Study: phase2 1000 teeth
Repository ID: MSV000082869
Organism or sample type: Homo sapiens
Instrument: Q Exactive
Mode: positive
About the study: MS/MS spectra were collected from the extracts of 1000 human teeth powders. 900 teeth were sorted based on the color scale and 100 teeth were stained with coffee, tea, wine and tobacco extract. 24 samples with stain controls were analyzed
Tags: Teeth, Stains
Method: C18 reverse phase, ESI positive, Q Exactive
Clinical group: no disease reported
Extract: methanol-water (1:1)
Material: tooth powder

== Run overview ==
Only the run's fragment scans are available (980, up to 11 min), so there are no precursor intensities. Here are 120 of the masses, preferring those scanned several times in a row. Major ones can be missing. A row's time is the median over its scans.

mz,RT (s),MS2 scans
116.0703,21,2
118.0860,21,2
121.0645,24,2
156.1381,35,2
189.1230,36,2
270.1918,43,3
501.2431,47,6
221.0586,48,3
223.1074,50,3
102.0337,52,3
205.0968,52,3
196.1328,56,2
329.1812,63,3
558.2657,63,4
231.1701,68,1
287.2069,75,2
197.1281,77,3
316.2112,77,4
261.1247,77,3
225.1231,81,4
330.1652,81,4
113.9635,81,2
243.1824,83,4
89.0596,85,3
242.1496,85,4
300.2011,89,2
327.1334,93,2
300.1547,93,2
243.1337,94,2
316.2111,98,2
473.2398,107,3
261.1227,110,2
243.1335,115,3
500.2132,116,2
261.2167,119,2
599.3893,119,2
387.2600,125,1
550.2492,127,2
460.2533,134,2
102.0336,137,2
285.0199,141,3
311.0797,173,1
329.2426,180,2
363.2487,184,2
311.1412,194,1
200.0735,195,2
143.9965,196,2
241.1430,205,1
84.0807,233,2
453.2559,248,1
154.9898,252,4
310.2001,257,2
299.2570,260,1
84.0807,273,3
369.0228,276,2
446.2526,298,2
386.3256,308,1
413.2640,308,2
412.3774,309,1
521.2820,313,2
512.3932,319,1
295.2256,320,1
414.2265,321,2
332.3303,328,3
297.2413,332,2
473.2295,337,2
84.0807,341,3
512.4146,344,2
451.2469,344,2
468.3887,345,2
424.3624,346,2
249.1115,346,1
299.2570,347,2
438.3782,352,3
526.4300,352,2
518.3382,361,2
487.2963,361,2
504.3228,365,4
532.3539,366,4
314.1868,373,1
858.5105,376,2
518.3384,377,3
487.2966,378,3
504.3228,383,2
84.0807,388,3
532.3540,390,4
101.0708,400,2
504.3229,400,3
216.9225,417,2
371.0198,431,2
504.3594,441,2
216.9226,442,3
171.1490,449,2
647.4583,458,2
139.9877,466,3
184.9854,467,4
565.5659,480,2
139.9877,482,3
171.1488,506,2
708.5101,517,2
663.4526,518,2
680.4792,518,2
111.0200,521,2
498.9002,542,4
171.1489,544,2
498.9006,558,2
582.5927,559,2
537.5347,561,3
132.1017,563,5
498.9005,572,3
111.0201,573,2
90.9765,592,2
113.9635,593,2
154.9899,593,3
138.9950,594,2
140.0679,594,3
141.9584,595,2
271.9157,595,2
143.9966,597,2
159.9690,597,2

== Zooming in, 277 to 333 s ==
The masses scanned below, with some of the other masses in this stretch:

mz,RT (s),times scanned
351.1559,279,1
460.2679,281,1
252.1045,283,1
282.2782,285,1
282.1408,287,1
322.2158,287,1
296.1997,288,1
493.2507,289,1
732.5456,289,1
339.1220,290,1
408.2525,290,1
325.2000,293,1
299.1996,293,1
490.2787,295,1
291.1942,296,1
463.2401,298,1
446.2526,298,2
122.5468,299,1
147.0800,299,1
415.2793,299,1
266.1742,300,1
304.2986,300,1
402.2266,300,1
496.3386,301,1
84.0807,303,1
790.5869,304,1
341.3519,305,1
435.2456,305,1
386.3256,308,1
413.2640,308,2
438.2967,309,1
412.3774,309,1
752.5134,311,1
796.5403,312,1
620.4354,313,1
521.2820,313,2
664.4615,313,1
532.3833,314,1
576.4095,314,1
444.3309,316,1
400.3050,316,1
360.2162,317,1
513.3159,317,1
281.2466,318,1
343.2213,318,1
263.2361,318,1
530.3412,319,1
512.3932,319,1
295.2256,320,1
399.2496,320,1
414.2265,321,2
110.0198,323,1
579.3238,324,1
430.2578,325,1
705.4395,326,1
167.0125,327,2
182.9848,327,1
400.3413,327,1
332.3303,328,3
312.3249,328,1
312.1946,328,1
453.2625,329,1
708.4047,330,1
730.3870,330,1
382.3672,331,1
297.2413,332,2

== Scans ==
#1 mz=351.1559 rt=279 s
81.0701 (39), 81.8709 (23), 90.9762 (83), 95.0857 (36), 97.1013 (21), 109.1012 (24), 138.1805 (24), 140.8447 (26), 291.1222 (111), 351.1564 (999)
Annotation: Composition C20H24NaO4+; not identified further. This ion alone may not settle the call.

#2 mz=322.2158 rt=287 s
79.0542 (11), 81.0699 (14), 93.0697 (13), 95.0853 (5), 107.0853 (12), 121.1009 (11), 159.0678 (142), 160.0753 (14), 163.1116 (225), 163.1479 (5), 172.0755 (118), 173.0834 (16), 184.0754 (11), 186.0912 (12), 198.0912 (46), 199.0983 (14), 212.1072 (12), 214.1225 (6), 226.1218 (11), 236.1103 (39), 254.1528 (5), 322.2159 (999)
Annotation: Likely formula C22H27NO ([M+H]+, ion C22H28NO+). Estimated probability 0.81. Likely class: Quinolines and derivatives.
Ranked candidates for C22H27NO [M+H]+:
- CCC=CCC=CCC=CCCCc1cc(=O)c2ccccc2[nH]1 (in silico), p=20%
- something else, p=80%
Peak assignments:
- 79.0542 = C6H7+
- 81.0699 = C6H9+
- 93.0697 = C7H9+
- 107.0853 = C8H11+
- 121.1009 = C9H13+
- 159.0678 = C10H9NO+•
- 160.0753 = C10H10NO+
- 163.1116 = C11H15O+
- 172.0755 = C11H10NO+
- 184.0754 = C12H10NO+
- 186.0912 = C12H12NO+
- 198.0912 = C13H12NO+
- 212.1072 = C14H14NO+
- 226.1218 = C15H16NO+ (C7H12 lost)
- 322.2159 = C22H28NO+ precursor

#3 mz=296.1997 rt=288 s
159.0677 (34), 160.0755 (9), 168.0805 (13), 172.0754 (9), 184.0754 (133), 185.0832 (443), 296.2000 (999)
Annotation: Composition C20H26NO+; not identified further. Estimated probability 1.00. Likely class: Quinolines and derivatives.
Peak assignments:
- 184.0754 = C12H10NO+
- 185.0832 = C12H11NO+•
- 296.2000 = C20H26NO+ precursor

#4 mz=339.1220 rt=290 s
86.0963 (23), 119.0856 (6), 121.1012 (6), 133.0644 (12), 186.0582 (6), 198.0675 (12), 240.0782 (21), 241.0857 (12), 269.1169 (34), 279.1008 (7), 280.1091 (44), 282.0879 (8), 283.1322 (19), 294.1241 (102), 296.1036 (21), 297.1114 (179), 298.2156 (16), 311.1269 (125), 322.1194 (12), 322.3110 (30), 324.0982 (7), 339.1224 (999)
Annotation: Precursor ion composition C20H19O5+; no structure assigned.
Peak assignments:
- 133.0644 = C9H9O+
- 240.0782 = C15H12O3+•
- 241.0857 = C15H13O3+ (C5H6O2 lost)
- 269.1169 = C17H17O3+ (C3H2O2 lost)
- 280.1091 = C18H16O3+•
- 283.1322 = C18H19O3+ (C2O2 lost)
- 294.1241 = C19H18O3+•
- 296.1036 = C18H16O4+•
- 297.1114 = C18H17O4+ (C2H2O lost)
- 311.1269 = C19H19O4+ (CO lost)
- 339.1224 = C20H19O5+ precursor

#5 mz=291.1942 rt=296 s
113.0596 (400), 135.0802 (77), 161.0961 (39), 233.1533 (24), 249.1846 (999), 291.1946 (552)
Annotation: Composition C18H27O3+; not identified further. Estimated probability 0.97.
Ranked candidates for C18H26O3 [M+H]+:
- COc1cc(C)c(OC(C)=O)c2c1C(C)CCC2C(C)C, p=12%
- something else, p=88%
Peak assignments:
- 113.0596 = C6H9O2+
- 135.0802 = C9H11O+
- 249.1846 = C16H25O2+ (C2H2O lost)
- 291.1946 = C18H27O3+ precursor

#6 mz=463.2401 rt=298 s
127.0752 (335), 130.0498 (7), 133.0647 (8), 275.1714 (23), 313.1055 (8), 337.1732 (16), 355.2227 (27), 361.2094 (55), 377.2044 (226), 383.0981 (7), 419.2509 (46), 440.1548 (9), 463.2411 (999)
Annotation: Neutral losses: CO2 to 419.2509. By mass alone: 127.0752 C7H11O2+. No formula scored well. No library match.

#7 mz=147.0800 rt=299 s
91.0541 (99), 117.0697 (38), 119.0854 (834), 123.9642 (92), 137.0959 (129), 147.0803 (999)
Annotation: Composition C10H11O+; not identified further. Estimated probability 1.00. Likely class: Benzene and substituted derivatives.
Peak assignments:
- 91.0541 = C7H7+ (C3H4O lost)
- 117.0697 = C9H9+ (CH2O lost)
- 119.0854 = C9H11+ (CO lost)
- 147.0803 = C10H11O+ precursor

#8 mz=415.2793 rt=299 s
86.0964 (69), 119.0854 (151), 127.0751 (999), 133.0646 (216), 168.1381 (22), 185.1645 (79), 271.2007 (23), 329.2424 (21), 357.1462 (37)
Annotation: Ion formula probably C21H39N2O6+. Estimated probability 0.51.
Peak assignments:
- 86.0964 = C5H12N+
- 119.0854 = C9H11+
- 127.0751 = C7H11O2+
- 133.0646 = C9H9O+
- 185.1645 = C10H21N2O+

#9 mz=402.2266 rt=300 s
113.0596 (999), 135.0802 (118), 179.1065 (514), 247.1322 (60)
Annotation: Likely formula C23H28O5 ([M+NH4]+, ion C23H32NO5+). Estimated probability 0.99. Likely class: Benzene and substituted derivatives.
Ranked candidates for C23H28O5 [M+NH4]+:
- C=C(C)C(=O)OCCOc1ccc(C(C)(C)c2ccc(OCCO)cc2)cc1 (in silico), p=20%
- something else, p=80%
Peak assignments:
- 113.0596 = C6H9O2+
- 135.0802 = C9H11O+
- 179.1065 = C11H15O2+
- 247.1322 = C15H19O3+

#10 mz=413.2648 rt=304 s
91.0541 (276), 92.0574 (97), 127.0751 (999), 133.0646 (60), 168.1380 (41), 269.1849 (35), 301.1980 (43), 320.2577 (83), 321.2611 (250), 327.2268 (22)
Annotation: Ion formula probably C21H37N2O6+. A better scan would help confirm this. Estimated probability 0.84.
Peak assignments:
- 91.0541 = C7H7+
- 127.0751 = C7H11O2+
- 133.0646 = C9H9O+
- 168.1380 = C10H18NO+
- 320.2577 = C20H34NO2+ (CH3NO4 lost)

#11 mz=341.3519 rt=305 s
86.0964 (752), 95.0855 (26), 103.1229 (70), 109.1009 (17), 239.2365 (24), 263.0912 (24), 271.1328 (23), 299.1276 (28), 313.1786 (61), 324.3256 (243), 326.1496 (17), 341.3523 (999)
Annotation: Likely formula C21H44N2O ([M+H]+, ion C21H45N2O+). Estimated probability 0.97. Likely class: Fatty Acyls.
Ranked candidates for C21H44N2O [M+H]+:
- N-(5-aminopentyl)hexadecanamide, CCCCCCCCCCCCCCCC(=O)NCCCCCN (in silico), p=11%
- something else, p=89%
Peak assignments:
- 86.0964 = C5H12N+
- 103.1229 = C5H15N2+
- 324.3256 = C21H42NO+ (NH3 lost)
- 341.3523 = C21H45N2O+ precursor

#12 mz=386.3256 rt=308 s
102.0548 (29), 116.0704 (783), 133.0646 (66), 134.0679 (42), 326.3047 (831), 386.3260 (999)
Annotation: Composition C22H44NO4+; not identified further. Estimated probability 1.00.
Peak assignments:
- 116.0704 = C5H10NO2+
- 133.0646 = C9H9O+
- 326.3047 = C20H40NO2+ (C2H4O2 lost)
- 386.3260 = C22H44NO4+ precursor

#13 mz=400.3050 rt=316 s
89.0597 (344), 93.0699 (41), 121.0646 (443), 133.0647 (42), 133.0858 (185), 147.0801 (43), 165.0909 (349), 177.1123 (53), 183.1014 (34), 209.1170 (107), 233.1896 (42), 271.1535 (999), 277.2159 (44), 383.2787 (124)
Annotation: [M+NH4]+ of C22H38O5, probably Triton X-45(n=4), CC(C)(C)CC(C)(C)c1ccc(OCCOCCOCCOCCO)cc1. Estimated probability 0.79. Likely class: Benzene and substituted derivatives.
Ranked candidates for C22H38O5 [M+NH4]+:
- Triton X-45(n=4), CC(C)(C)CC(C)(C)c1ccc(OCCOCCOCCOCCO)cc1, p=79%
- something else, p=21%
Peak assignments:
- 93.0699 = C7H9+
- 121.0646 = C8H9O+
- 133.0647 = C9H9O+
- 147.0801 = C10H11O+
- 165.0909 = C10H13O2+
- 209.1170 = C12H17O3+
- 271.1535 = C14H23O5+ (*c1ccc(OCCOCCOCCOCCO)cc1)
- 383.2787 = C22H39O5+ (NH3 lost)

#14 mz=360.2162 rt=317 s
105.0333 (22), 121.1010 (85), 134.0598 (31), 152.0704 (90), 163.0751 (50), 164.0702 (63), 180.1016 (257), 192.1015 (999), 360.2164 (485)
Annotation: Composition C21H30NO4+; not identified further. Estimated probability 1.00.
Peak assignments:
- 121.1010 = C9H13+
- 152.0704 = C8H10NO2+
- 163.0751 = C10H11O2+
- 164.0702 = C9H10NO2+
- 180.1016 = C10H14NO2+
- 192.1015 = C11H14NO2+
- 360.2164 = C21H30NO4+ precursor

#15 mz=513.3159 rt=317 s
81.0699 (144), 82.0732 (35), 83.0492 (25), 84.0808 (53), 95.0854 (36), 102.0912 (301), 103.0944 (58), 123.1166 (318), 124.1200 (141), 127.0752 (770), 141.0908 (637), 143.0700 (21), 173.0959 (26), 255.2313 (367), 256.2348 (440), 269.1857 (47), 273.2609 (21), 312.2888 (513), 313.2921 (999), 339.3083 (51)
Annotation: Ion formula probably C26H45N2O8+. This ion alone may not settle the call. Estimated probability 0.60.
Peak assignments:
- 81.0699 = C6H9+
- 84.0808 = C5H10N+
- 102.0912 = C5H12NO+
- 123.1166 = C9H15+
- 127.0752 = C7H11O2+
- 141.0908 = C8H13O2+
- 255.2313 = C16H31O2+
- 269.1857 = C14H25N2O3+
- 312.2888 = C19H38NO2+

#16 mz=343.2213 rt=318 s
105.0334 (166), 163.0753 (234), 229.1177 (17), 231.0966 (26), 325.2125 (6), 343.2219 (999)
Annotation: Candidate ion formulas, none certain: C17H31N2O5+, score 0.88. If right, neutral C17H30N2O5, [M+H]+. Under C17H31N2O5+: fragment formulas: 231.0966 C9H15N2O5+, 229.1177 C10H17N2O4+, 163.0753 C10H11O2+, 105.0334 C7H5O+. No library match.

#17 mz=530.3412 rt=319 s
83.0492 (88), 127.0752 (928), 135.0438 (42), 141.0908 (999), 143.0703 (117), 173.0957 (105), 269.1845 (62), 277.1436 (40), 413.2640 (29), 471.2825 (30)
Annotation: Ion formula probably C26H48N3O8+. Estimated probability 0.75. Likely class: Carboxylic acids and derivatives. A better scan would help confirm this.
Peak assignments:
- 83.0492 = C5H7O+
- 127.0752 = C7H11O2+
- 135.0438 = C8H7O2+
- 141.0908 = C8H13O2+
- 143.0703 = C7H11O3+
- 173.0957 = C12H13O+
- 269.1845 = C14H25N2O3+
- 277.1436 = C16H21O4+

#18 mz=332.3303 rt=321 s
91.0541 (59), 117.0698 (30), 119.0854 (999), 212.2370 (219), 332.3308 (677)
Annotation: Likely dodecyl-[(4-ethylphenyl)methyl]-dimethylazanium, CCCCCCCCCCCC[N+](C)(C)Cc1ccc(CC)cc1 or a close isomer (C23H42N, [M]+). Estimated probability 0.72. Likely class: Benzene and substituted derivatives.
Peak assignments:
- 91.0541 = C7H7+
- 119.0854 = C9H11+
- 212.2370 = C14H30N+
- 332.3308 = C23H42N+ precursor

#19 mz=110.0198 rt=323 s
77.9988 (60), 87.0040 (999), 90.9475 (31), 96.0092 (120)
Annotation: Likely inorganic or metal-containing ion. Estimated probability 0.92.

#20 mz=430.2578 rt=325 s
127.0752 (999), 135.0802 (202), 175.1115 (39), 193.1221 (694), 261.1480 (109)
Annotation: Composition C25H36NO5+; not identified further. Estimated probability 1.00. Likely class: Benzene and substituted derivatives.
Peak assignments:
- 127.0752 = C7H11O2+
- 135.0802 = C9H11O+
- 193.1221 = C12H17O2+
- 261.1480 = C16H21O3+

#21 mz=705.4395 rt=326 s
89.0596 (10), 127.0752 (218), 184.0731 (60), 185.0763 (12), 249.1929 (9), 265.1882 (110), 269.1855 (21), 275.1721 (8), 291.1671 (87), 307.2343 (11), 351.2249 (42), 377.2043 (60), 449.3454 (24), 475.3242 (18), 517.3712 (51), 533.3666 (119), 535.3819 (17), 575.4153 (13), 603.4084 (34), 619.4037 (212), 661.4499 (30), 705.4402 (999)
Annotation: Neutral losses: CO2 to 661.4499. By mass alone: 127.0752 C7H11O2+. No formula scored well. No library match.

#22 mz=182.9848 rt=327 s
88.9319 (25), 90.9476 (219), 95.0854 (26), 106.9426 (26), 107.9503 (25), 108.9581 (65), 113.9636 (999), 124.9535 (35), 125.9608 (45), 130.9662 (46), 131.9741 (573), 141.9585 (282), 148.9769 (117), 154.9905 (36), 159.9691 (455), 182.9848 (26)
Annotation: Probably not a sample metabolite as such: iron adduct ion, FeC5H7N2O2+. Estimated probability 0.91.

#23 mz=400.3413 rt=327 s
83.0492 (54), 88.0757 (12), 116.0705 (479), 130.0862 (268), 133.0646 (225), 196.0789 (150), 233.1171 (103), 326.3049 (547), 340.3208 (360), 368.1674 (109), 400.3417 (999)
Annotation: Composition C23H46NO4+; not identified further. Estimated probability 1.00.
Peak assignments:
- 83.0492 = C5H7O+
- 116.0705 = C5H10NO2+
- 130.0862 = C6H12NO2+
- 133.0646 = C9H9O+
- 326.3049 = C20H40NO2+ (C3H6O2 lost)
- 340.3208 = C21H42NO2+ (C2H4O2 lost)
- 400.3417 = C23H46NO4+ precursor

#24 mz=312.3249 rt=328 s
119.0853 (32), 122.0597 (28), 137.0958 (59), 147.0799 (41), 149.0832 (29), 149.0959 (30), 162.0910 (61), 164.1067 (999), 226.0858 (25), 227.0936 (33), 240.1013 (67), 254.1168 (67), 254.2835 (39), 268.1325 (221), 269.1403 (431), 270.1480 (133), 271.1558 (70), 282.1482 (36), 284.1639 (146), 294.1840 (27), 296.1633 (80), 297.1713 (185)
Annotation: No formula scored well. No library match.

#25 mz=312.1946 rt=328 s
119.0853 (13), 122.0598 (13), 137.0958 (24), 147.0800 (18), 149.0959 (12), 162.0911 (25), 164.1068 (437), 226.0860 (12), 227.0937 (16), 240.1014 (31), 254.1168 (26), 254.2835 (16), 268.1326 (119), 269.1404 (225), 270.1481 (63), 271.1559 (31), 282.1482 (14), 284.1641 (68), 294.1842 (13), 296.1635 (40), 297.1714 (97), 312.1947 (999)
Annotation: Tentatively CC1=CC(=O)C(C(C)C)=CC1=Nc1cc(C(C)C)c(O)cc1C or a related isomer (C20H25NO2, [M+H]+). Estimated probability 0.51.
Ranked candidates for C20H25NO2 [M+H]+:
- CC1=CC(=O)C(C(C)C)=CC1=Nc1cc(C(C)C)c(O)cc1C, p=41%
- something else, p=59%
Peak assignments:
- 137.0958 = C9H13O+
- 147.0800 = C10H11O+
- 162.0911 = C10H12NO+
- 164.1068 = C10H14NO+
- 240.1014 = C15H14NO2+ (C5H12 lost)
- 254.1168 = C16H16NO2+ (C4H10 lost)
- 268.1326 = C17H18NO2+ (C3H8 lost)
- 269.1404 = C17H19NO2+•
- 270.1481 = C17H20NO2+ (C3H6 lost)
- 284.1641 = C18H22NO2+ (C2H4 lost)
- 296.1635 = C19H22NO2+ (CH4 lost)
- 297.1714 = C19H23NO2+•
- 312.1947 = C20H26NO2+ precursor

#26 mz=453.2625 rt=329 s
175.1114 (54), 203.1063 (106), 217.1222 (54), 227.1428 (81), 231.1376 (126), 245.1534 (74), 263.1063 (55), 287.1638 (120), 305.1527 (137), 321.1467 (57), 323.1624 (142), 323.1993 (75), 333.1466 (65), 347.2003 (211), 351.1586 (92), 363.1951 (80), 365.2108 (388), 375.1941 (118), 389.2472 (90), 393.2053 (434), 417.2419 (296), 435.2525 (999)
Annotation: Composition C28H37O5+; not identified further. Estimated probability 0.99.
Peak assignments:
- 175.1114 = C12H15O+
- 203.1063 = C13H15O2+
- 217.1222 = C14H17O2+
- 227.1428 = C16H19O+
- 231.1376 = C15H19O2+
- 245.1534 = C16H21O2+
- 263.1063 = C18H15O2+
- 287.1638 = C18H23O3+
- 305.1527 = C21H21O2+
- 321.1467 = C21H21O3+
- 323.1624 = C21H23O3+
- 323.1993 = C22H27O2+
- 347.2003 = C24H27O2+
- 351.1586 = C22H23O4+
- 363.1951 = C24H27O3+ (C4H10O2 lost)
- 365.2108 = C24H29O3+ (C4H8O2 lost)
- 375.1941 = C25H27O3+
- 389.2472 = C27H33O2+ (CH2O2 + H2O lost)
- 393.2053 = C25H29O4+ (C3H8O lost)
- 417.2419 = C28H33O3+ (2 H2O lost)
- 435.2525 = C28H35O4+ (H2O lost)

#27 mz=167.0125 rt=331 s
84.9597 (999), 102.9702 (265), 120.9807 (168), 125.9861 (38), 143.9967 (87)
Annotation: Likely inorganic or metal-containing ion. Estimated probability 0.80.

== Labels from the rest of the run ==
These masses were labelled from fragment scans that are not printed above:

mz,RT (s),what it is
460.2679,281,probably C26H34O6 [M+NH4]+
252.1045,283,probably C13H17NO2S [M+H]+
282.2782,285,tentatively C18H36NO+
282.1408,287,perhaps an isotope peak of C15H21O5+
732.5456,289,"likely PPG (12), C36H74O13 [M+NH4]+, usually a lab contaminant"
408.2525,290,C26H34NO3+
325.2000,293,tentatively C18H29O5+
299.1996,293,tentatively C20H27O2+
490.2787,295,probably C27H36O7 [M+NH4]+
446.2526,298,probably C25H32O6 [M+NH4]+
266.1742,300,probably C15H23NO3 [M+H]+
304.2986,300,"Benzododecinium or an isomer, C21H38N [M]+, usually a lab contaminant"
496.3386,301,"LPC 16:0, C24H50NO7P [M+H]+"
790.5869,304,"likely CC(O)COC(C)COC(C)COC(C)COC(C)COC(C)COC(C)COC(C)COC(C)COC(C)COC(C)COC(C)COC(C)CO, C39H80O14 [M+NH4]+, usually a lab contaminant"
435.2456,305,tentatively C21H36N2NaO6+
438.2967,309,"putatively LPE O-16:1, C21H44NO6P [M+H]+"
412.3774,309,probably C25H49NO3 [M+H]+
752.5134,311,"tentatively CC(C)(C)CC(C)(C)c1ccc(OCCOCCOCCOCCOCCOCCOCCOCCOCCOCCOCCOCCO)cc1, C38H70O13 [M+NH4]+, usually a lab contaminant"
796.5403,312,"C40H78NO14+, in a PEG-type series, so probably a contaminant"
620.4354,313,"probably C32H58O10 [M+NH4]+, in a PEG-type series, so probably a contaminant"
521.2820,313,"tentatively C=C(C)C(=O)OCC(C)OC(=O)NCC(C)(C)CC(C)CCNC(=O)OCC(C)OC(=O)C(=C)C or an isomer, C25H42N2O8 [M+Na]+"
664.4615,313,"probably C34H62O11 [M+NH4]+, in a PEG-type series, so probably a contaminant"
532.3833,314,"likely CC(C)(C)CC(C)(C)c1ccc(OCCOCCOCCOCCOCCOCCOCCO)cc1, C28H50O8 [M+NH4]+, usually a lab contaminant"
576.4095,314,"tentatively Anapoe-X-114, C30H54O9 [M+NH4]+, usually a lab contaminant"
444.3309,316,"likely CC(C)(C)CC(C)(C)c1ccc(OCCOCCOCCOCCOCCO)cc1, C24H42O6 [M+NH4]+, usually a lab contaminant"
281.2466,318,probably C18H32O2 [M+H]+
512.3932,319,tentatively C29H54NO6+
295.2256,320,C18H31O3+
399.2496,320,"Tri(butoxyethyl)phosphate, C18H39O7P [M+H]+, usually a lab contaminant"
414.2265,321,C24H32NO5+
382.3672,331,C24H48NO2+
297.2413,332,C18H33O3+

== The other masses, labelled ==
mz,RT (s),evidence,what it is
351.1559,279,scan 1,probably C20H24NaO4+
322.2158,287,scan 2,probably C22H27NO [M+H]+
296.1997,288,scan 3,C20H26NO+
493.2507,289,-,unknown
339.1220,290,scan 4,C20H19O5+
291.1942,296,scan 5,C18H27O3+
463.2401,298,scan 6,unknown
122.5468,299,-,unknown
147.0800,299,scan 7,C10H11O+
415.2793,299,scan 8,tentatively C21H39N2O6+
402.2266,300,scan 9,probably C23H28O5 [M+NH4]+
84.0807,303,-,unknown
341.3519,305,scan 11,probably C21H44N2O [M+H]+
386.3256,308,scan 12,C22H44NO4+
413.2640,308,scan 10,tentatively C21H37N2O6+
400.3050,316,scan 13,"likely Triton X-45(n=4), C22H38O5 [M+NH4]+, usually a lab contaminant"
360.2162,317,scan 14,C21H30NO4+
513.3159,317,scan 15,tentatively C26H45N2O8+
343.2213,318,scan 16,unknown
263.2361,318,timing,probably [M+H-H2O]+ of the molecule that gives 281.2466 (C18H32O2)
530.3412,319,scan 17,tentatively C26H48N3O8+
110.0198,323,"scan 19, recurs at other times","probably an inorganic or metal-containing ion (perhaps background, or a peak's tail)"
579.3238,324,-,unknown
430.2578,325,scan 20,C25H36NO5+
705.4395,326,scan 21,unknown
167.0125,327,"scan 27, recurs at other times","probably an inorganic or metal-containing ion (perhaps background, or a peak's tail)"
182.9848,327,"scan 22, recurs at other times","probably an iron adduct ion (perhaps background, or a peak's tail)"
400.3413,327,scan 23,C23H46NO4+
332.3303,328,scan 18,"likely dodecyl-[(4-ethylphenyl)methyl]-dimethylazanium or an isomer, C23H42N [M]+, usually a lab contaminant"
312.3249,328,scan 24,unknown
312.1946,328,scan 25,"tentatively CC1=CC(=O)C(C(C)C)=CC1=Nc1cc(C(C)C)c(O)cc1C or an isomer, C20H25NO2 [M+H]+"
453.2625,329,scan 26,C28H37O5+
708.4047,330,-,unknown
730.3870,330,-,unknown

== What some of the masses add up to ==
- At 318 s, 2 masses probably come from one molecule, C18H32O2: 281.2466 [M+H]+ and 263.2361 [M+H-H2O]+.